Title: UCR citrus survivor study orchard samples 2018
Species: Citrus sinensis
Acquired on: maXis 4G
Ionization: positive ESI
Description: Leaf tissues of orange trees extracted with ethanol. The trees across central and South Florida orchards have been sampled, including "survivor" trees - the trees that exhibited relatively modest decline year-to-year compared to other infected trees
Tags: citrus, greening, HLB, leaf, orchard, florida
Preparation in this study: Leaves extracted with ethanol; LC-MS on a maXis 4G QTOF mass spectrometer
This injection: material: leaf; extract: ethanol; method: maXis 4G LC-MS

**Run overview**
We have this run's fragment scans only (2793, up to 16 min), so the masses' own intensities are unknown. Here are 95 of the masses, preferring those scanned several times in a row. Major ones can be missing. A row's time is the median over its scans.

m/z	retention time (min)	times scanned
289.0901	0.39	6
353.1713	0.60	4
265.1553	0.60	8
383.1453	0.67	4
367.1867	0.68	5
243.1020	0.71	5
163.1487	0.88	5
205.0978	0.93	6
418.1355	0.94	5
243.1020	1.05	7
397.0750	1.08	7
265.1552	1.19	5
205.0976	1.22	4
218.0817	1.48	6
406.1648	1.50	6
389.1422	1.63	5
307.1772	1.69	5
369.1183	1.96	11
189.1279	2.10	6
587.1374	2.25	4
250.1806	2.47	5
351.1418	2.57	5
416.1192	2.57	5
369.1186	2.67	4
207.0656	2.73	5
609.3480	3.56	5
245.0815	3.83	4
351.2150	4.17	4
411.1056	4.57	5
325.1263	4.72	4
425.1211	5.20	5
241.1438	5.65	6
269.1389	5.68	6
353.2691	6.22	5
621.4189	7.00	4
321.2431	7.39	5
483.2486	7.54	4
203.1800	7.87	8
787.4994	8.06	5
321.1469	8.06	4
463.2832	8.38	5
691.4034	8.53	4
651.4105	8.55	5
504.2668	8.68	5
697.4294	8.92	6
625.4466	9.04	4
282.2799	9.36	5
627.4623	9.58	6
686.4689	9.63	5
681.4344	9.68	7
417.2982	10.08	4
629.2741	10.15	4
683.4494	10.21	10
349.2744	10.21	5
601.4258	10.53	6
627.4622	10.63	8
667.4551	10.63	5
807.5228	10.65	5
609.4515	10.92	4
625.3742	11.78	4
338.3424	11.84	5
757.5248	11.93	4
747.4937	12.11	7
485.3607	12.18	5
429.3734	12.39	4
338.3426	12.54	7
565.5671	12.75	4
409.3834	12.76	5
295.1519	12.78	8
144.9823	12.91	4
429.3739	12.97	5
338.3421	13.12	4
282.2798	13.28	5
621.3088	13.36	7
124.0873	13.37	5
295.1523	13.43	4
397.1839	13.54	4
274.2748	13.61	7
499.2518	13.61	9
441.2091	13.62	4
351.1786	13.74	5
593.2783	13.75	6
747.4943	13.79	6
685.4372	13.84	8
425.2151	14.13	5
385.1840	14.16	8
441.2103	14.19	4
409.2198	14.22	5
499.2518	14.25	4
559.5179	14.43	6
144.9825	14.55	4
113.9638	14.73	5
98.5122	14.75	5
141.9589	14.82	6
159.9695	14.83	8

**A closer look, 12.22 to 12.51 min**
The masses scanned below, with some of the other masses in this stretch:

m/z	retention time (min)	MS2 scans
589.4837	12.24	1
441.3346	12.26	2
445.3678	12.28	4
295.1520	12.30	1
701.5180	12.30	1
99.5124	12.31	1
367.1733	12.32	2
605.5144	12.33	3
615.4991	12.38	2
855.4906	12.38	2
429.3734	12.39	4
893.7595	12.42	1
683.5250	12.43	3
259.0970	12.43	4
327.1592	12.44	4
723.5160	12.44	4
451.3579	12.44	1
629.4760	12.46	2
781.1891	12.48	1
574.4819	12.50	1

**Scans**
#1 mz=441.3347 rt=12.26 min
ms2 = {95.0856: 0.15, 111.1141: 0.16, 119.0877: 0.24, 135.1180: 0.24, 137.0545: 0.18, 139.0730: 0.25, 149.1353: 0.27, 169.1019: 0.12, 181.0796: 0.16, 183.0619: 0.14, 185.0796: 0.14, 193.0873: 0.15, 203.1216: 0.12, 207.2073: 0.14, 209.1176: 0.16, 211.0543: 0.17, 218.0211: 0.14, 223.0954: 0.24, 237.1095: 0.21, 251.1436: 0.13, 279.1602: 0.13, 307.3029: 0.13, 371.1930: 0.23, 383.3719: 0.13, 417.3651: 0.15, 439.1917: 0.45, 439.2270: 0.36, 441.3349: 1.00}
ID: Best ion formula, uncertain: C27H46NaO3+. Another ion of the same compound would help confirm this. Much of the strong signal is not assigned to this ion.

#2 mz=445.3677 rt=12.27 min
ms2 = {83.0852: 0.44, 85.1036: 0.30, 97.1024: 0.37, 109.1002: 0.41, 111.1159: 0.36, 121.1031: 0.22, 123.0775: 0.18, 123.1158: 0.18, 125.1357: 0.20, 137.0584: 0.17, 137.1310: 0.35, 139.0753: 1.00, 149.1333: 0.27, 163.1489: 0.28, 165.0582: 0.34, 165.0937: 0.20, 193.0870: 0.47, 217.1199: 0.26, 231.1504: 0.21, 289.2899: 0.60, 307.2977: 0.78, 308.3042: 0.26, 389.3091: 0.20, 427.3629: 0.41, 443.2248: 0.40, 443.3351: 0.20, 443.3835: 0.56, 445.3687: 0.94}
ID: Best ion formula, uncertain: C29H49O3+.

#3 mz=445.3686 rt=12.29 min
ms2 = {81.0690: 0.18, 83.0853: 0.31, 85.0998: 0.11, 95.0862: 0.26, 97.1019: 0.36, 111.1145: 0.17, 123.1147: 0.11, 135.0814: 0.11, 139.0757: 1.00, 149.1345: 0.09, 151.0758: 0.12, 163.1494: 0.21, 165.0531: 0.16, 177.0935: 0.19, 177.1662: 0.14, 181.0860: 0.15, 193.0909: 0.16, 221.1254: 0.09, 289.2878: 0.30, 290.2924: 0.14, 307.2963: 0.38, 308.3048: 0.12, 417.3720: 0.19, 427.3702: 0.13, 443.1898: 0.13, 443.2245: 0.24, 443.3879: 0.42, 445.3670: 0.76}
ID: Best ion formula, uncertain: C29H49O3+.

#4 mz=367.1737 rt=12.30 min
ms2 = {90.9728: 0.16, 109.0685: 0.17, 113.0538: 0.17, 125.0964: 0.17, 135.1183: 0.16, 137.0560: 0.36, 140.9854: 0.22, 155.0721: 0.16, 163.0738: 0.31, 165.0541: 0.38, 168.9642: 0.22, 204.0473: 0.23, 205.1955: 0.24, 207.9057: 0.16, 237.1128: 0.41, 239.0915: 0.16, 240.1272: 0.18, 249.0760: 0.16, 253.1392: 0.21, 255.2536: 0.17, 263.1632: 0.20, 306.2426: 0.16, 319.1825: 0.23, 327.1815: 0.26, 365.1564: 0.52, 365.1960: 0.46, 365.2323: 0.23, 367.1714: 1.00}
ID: Best ion formula, uncertain: C17H28NaO7+. The call may need more than this one scan.

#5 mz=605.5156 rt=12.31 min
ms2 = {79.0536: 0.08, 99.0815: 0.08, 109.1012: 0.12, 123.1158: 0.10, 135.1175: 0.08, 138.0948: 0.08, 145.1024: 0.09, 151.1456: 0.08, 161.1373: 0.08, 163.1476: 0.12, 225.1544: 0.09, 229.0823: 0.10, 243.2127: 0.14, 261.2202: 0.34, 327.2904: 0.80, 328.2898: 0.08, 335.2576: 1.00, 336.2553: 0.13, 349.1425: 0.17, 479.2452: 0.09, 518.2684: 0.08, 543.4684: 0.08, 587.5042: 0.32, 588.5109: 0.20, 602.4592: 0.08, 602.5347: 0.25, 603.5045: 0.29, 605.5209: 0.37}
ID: Best ion formula, uncertain: C38H69O5+.
Annotated peaks: m/z 79.0536 C6H7+; m/z 99.0815 C6H11O+; m/z 109.1012 C8H13+; m/z 135.1175 C10H15+; m/z 163.1476 C12H19+; m/z 327.2904 C20H39O3+; m/z 335.2576 C21H35O3+; m/z 587.5042 C38H67O4+ loss of H2O; m/z 588.5109 C38H68O4+•; m/z 605.5209 precursor

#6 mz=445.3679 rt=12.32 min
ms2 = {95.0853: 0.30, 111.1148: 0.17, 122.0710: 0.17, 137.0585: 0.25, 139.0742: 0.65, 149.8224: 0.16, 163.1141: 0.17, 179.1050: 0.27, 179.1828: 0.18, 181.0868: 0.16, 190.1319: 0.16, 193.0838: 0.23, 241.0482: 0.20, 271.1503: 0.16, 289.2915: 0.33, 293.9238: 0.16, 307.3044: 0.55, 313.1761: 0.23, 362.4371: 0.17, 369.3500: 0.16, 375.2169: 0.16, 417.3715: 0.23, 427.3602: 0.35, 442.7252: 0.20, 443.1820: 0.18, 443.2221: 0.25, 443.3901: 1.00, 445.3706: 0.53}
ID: Best ion formula, uncertain: C29H49O3+. Much of the strong signal is not assigned to this ion.

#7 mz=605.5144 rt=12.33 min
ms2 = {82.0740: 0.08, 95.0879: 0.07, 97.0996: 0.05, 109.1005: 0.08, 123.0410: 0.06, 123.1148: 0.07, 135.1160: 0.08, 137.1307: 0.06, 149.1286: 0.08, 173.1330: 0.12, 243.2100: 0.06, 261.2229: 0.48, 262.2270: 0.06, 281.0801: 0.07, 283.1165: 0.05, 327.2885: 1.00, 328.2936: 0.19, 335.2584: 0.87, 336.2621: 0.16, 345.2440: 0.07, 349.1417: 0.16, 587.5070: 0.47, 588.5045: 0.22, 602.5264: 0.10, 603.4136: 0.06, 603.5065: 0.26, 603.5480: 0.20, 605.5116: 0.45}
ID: The ion is C38H69O5+. A better scan would help confirm this.

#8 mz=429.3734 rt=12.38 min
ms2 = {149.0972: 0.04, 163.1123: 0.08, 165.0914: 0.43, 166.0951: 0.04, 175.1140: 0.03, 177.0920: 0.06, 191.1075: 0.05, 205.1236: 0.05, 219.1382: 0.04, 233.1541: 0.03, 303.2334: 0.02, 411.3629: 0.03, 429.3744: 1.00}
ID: Ion C29H49O2+, likely [M+H]+ of C29H48O2; structure open. Likely class: Prenol lipids.
Annotated peaks: m/z 163.1123 C11H15O+; m/z 165.0914 C10H13O2+; m/z 177.0920 C11H13O2+; m/z 191.1075 C12H15O2+; m/z 219.1382 C14H19O2+; m/z 233.1541 C15H21O2+ loss of C14H28; m/z 303.2334 C20H31O2+ loss of C9H18; m/z 411.3629 C29H47O+ loss of H2O; m/z 429.3744 precursor

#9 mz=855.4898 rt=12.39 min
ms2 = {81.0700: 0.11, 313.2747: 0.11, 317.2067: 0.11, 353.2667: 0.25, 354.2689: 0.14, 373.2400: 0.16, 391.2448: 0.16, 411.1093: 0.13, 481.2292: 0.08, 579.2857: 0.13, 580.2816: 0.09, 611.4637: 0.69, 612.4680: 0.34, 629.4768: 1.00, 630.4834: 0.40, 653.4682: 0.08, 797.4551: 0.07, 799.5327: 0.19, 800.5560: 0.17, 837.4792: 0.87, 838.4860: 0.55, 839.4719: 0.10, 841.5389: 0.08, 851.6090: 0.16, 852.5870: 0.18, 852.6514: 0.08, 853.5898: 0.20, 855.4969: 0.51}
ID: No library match. No confident formula. Losses from the precursor: H2O to 837.4792. Fragments with one fitting formula: 81.0700 C6H9+.

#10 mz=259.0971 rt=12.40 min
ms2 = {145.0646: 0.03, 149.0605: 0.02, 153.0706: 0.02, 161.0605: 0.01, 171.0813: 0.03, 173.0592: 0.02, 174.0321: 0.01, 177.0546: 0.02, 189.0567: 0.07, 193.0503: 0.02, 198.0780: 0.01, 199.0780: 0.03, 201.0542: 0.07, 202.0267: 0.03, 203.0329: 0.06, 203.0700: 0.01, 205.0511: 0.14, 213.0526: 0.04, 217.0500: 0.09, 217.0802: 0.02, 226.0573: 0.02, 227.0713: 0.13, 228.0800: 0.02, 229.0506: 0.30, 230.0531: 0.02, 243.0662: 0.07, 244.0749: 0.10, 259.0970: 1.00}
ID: Ion C15H15O4+, likely [M+H]+ of C15H14O4; structure open. Likely class: Coumarins and derivatives.
Annotated peaks: m/z 145.0646 C10H9O+ loss of C5H6O3; m/z 149.0605 C9H9O2+ loss of C6H6O2; m/z 153.0706 C12H9+ loss of C3H6O4; m/z 161.0605 C10H9O2+ loss of C5H6O2; m/z 171.0813 C12H11O+ loss of C3H4O3; m/z 173.0592 C11H9O2+ loss of C4H6O2; m/z 177.0546 C10H9O3+ loss of C5H6O; m/z 193.0503 C10H9O4+ loss of C5H6; m/z 201.0542 C12H9O3+ loss of C3H6O; m/z 202.0267 C11H6O4+•; m/z 203.0700 C12H11O3+ loss of C3H4O; m/z 217.0500 C12H9O4+ loss of C3H6; m/z 227.0713 C14H11O3+ loss of CH4O; m/z 229.0506 C13H9O4+ loss of C2H6; m/z 243.0662 C14H11O4+ loss of CH4; m/z 259.0970 precursor
Structure candidates for C15H14O4 [M+H]+, most likely first: Xanthoxyletin, COc1c2c(cc3oc(=O)ccc13)OC(C)(C)C=C2 (0.24); 5-Methoxyseselin, COc1cc2c(c3oc(=O)ccc13)C=CC(C)(C)O2 (0.07); other (0.69)

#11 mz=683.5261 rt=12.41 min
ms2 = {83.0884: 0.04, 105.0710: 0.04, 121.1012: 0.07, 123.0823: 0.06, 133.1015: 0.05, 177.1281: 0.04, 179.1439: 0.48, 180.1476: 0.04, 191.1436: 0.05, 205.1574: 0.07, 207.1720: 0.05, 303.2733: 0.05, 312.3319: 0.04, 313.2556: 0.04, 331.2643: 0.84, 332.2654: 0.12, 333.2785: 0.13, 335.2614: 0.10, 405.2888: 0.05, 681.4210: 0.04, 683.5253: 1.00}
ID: Best ion formula, uncertain: C43H71O6+. A better scan would help confirm this.
Annotated peaks: m/z 121.1012 C9H13+; m/z 133.1015 C10H13+; m/z 177.1281 C12H17O+; m/z 179.1439 C12H19O+; m/z 191.1436 C13H19O+; m/z 331.2643 C22H35O2+; m/z 333.2785 C22H37O2+; m/z 683.5253 precursor

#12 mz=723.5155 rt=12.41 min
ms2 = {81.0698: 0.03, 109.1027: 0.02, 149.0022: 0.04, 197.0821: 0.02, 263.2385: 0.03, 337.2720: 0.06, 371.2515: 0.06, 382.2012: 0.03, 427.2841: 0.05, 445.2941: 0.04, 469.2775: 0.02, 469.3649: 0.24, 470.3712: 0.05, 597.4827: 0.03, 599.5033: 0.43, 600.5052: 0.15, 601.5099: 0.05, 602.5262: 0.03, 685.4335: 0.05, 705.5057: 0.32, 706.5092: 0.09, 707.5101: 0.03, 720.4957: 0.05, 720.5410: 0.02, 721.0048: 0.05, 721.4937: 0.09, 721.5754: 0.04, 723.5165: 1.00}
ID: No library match. No confident formula. Losses from the precursor: H2O to 705.5057. Fragments with one fitting formula: 81.0698 C6H9+.

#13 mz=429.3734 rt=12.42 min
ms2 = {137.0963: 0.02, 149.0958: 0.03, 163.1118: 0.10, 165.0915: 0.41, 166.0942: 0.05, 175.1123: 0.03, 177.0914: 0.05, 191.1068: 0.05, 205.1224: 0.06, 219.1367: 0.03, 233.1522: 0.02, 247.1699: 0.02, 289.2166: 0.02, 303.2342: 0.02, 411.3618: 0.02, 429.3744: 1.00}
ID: Ion C29H49O2+, likely [M+H]+ of C29H48O2; structure open.
Annotated peaks: m/z 137.0963 C9H13O+; m/z 149.0958 C10H13O+; m/z 163.1118 C11H15O+; m/z 165.0915 C10H13O2+; m/z 175.1123 C12H15O+; m/z 177.0914 C11H13O2+; m/z 191.1068 C12H15O2+; m/z 205.1224 C13H17O2+; m/z 247.1699 C16H23O2+ loss of C13H26; m/z 289.2166 C19H29O2+ loss of C10H20; m/z 411.3618 C29H47O+ loss of H2O; m/z 429.3744 precursor

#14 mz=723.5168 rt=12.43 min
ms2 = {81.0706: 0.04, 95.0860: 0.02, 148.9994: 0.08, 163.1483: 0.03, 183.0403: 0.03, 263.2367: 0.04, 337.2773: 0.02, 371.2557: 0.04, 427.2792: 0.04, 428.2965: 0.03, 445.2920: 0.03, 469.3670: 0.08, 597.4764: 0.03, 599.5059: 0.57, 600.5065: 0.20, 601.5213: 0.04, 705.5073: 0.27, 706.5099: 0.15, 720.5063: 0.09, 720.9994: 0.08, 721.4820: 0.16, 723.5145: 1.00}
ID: Best ion formula, uncertain: C40H71N2O9+.
Annotated peaks: m/z 81.0706 C6H9+; m/z 95.0860 C7H11+; m/z 163.1483 C12H19+; m/z 183.0403 C7H7N2O4+; m/z 263.2367 C18H31O+; m/z 371.2557 C19H35N2O5+; m/z 427.2792 C22H39N2O6+; m/z 445.2920 C22H41N2O7+; m/z 469.3670 C31H49O3+; m/z 599.5059 C39H67O4+ loss of CH4N2O5; m/z 601.5213 C39H69O4+ loss of CH2N2O5; m/z 705.5073 C40H69N2O8+ loss of H2O; m/z 723.5145 precursor

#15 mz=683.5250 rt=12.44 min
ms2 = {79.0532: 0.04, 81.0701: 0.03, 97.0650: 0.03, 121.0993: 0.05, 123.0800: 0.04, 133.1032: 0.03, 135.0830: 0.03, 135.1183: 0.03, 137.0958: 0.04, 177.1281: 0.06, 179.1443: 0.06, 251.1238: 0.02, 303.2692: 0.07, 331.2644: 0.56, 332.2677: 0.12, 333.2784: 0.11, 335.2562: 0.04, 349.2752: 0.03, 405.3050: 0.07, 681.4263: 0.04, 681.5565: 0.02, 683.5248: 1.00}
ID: Best ion formula, uncertain: C43H71O6+. A better scan would help confirm this.
Annotated peaks: m/z 81.0701 C6H9+; m/z 97.0650 C6H9O+; m/z 123.0800 C8H11O+; m/z 137.0958 C9H13O+; m/z 177.1281 C12H17O+; m/z 303.2692 C21H35O+; m/z 331.2644 C22H35O2+; m/z 333.2784 C22H37O2+; m/z 349.2752 C22H37O3+; m/z 683.5248 precursor

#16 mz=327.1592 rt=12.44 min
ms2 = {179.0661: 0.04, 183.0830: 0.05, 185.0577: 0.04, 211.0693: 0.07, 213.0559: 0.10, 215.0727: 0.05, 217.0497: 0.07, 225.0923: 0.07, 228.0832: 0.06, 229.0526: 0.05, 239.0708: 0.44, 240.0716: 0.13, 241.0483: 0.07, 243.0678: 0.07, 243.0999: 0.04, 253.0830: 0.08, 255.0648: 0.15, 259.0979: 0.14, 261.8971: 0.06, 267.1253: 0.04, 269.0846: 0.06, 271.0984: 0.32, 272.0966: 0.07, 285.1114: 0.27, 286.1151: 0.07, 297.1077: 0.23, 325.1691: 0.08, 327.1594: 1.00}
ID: The ion is C20H23O4+. A better scan would help confirm this.

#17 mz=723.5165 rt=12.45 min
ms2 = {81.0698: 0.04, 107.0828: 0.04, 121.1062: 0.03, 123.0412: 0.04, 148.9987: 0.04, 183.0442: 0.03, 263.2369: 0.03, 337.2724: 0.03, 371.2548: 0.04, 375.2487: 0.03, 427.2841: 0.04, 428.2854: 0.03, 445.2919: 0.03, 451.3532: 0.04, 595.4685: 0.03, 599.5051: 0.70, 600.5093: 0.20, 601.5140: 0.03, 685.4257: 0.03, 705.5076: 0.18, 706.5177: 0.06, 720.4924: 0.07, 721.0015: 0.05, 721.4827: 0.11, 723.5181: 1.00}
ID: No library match. Candidate ion formulas, none certain: C43H72NaO7+ 0.49. Losses from the precursor: H2O to 705.5076. Fragments with one fitting formula: 81.0698 C6H9+.

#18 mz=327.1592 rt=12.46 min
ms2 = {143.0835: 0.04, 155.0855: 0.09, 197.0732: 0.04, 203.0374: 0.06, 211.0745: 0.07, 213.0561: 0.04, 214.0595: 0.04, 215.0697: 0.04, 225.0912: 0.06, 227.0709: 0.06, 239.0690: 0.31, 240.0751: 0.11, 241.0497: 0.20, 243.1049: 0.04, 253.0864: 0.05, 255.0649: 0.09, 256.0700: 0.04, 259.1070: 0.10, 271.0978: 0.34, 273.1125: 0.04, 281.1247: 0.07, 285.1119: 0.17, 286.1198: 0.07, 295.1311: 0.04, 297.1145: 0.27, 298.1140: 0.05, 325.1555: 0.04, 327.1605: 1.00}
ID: Ion C20H23O4+, likely [M+H]+ of C20H22O4; structure open.

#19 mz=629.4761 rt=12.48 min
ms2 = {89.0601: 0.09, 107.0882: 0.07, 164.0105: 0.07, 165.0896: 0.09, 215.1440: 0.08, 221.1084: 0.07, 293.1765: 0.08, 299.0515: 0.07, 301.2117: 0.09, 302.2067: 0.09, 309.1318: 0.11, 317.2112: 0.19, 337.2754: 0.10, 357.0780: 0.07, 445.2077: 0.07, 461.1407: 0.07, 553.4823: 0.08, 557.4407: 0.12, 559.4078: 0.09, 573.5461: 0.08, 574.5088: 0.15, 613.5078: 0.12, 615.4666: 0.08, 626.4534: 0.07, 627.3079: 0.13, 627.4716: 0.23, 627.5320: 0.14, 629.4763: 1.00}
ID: Best ion formula, uncertain: C37H66NaO6+. A better scan would help confirm this.

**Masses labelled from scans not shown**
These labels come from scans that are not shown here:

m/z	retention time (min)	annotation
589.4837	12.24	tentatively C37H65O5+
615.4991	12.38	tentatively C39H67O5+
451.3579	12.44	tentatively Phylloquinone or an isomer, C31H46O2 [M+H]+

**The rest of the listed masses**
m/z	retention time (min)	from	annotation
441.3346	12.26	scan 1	tentatively C27H46NaO3+ (the spectrum may be mixed)
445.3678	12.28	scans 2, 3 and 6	tentatively C29H49O3+
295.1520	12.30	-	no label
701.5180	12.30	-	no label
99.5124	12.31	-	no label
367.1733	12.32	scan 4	tentatively C17H28NaO7+
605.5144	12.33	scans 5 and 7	tentatively C38H69O5+
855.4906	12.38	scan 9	no label
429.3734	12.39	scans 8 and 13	probably C29H48O2 [M+H]+
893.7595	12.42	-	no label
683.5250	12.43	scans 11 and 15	tentatively C43H71O6+
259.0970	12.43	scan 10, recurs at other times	probably C15H14O4 [M+H]+ (perhaps background, or a peak's tail)
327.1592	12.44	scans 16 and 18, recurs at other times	probably C20H22O4 [M+H]+ (perhaps background, or a peak's tail)
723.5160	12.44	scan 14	tentatively C40H71N2O9+
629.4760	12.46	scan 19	tentatively C37H66NaO6+
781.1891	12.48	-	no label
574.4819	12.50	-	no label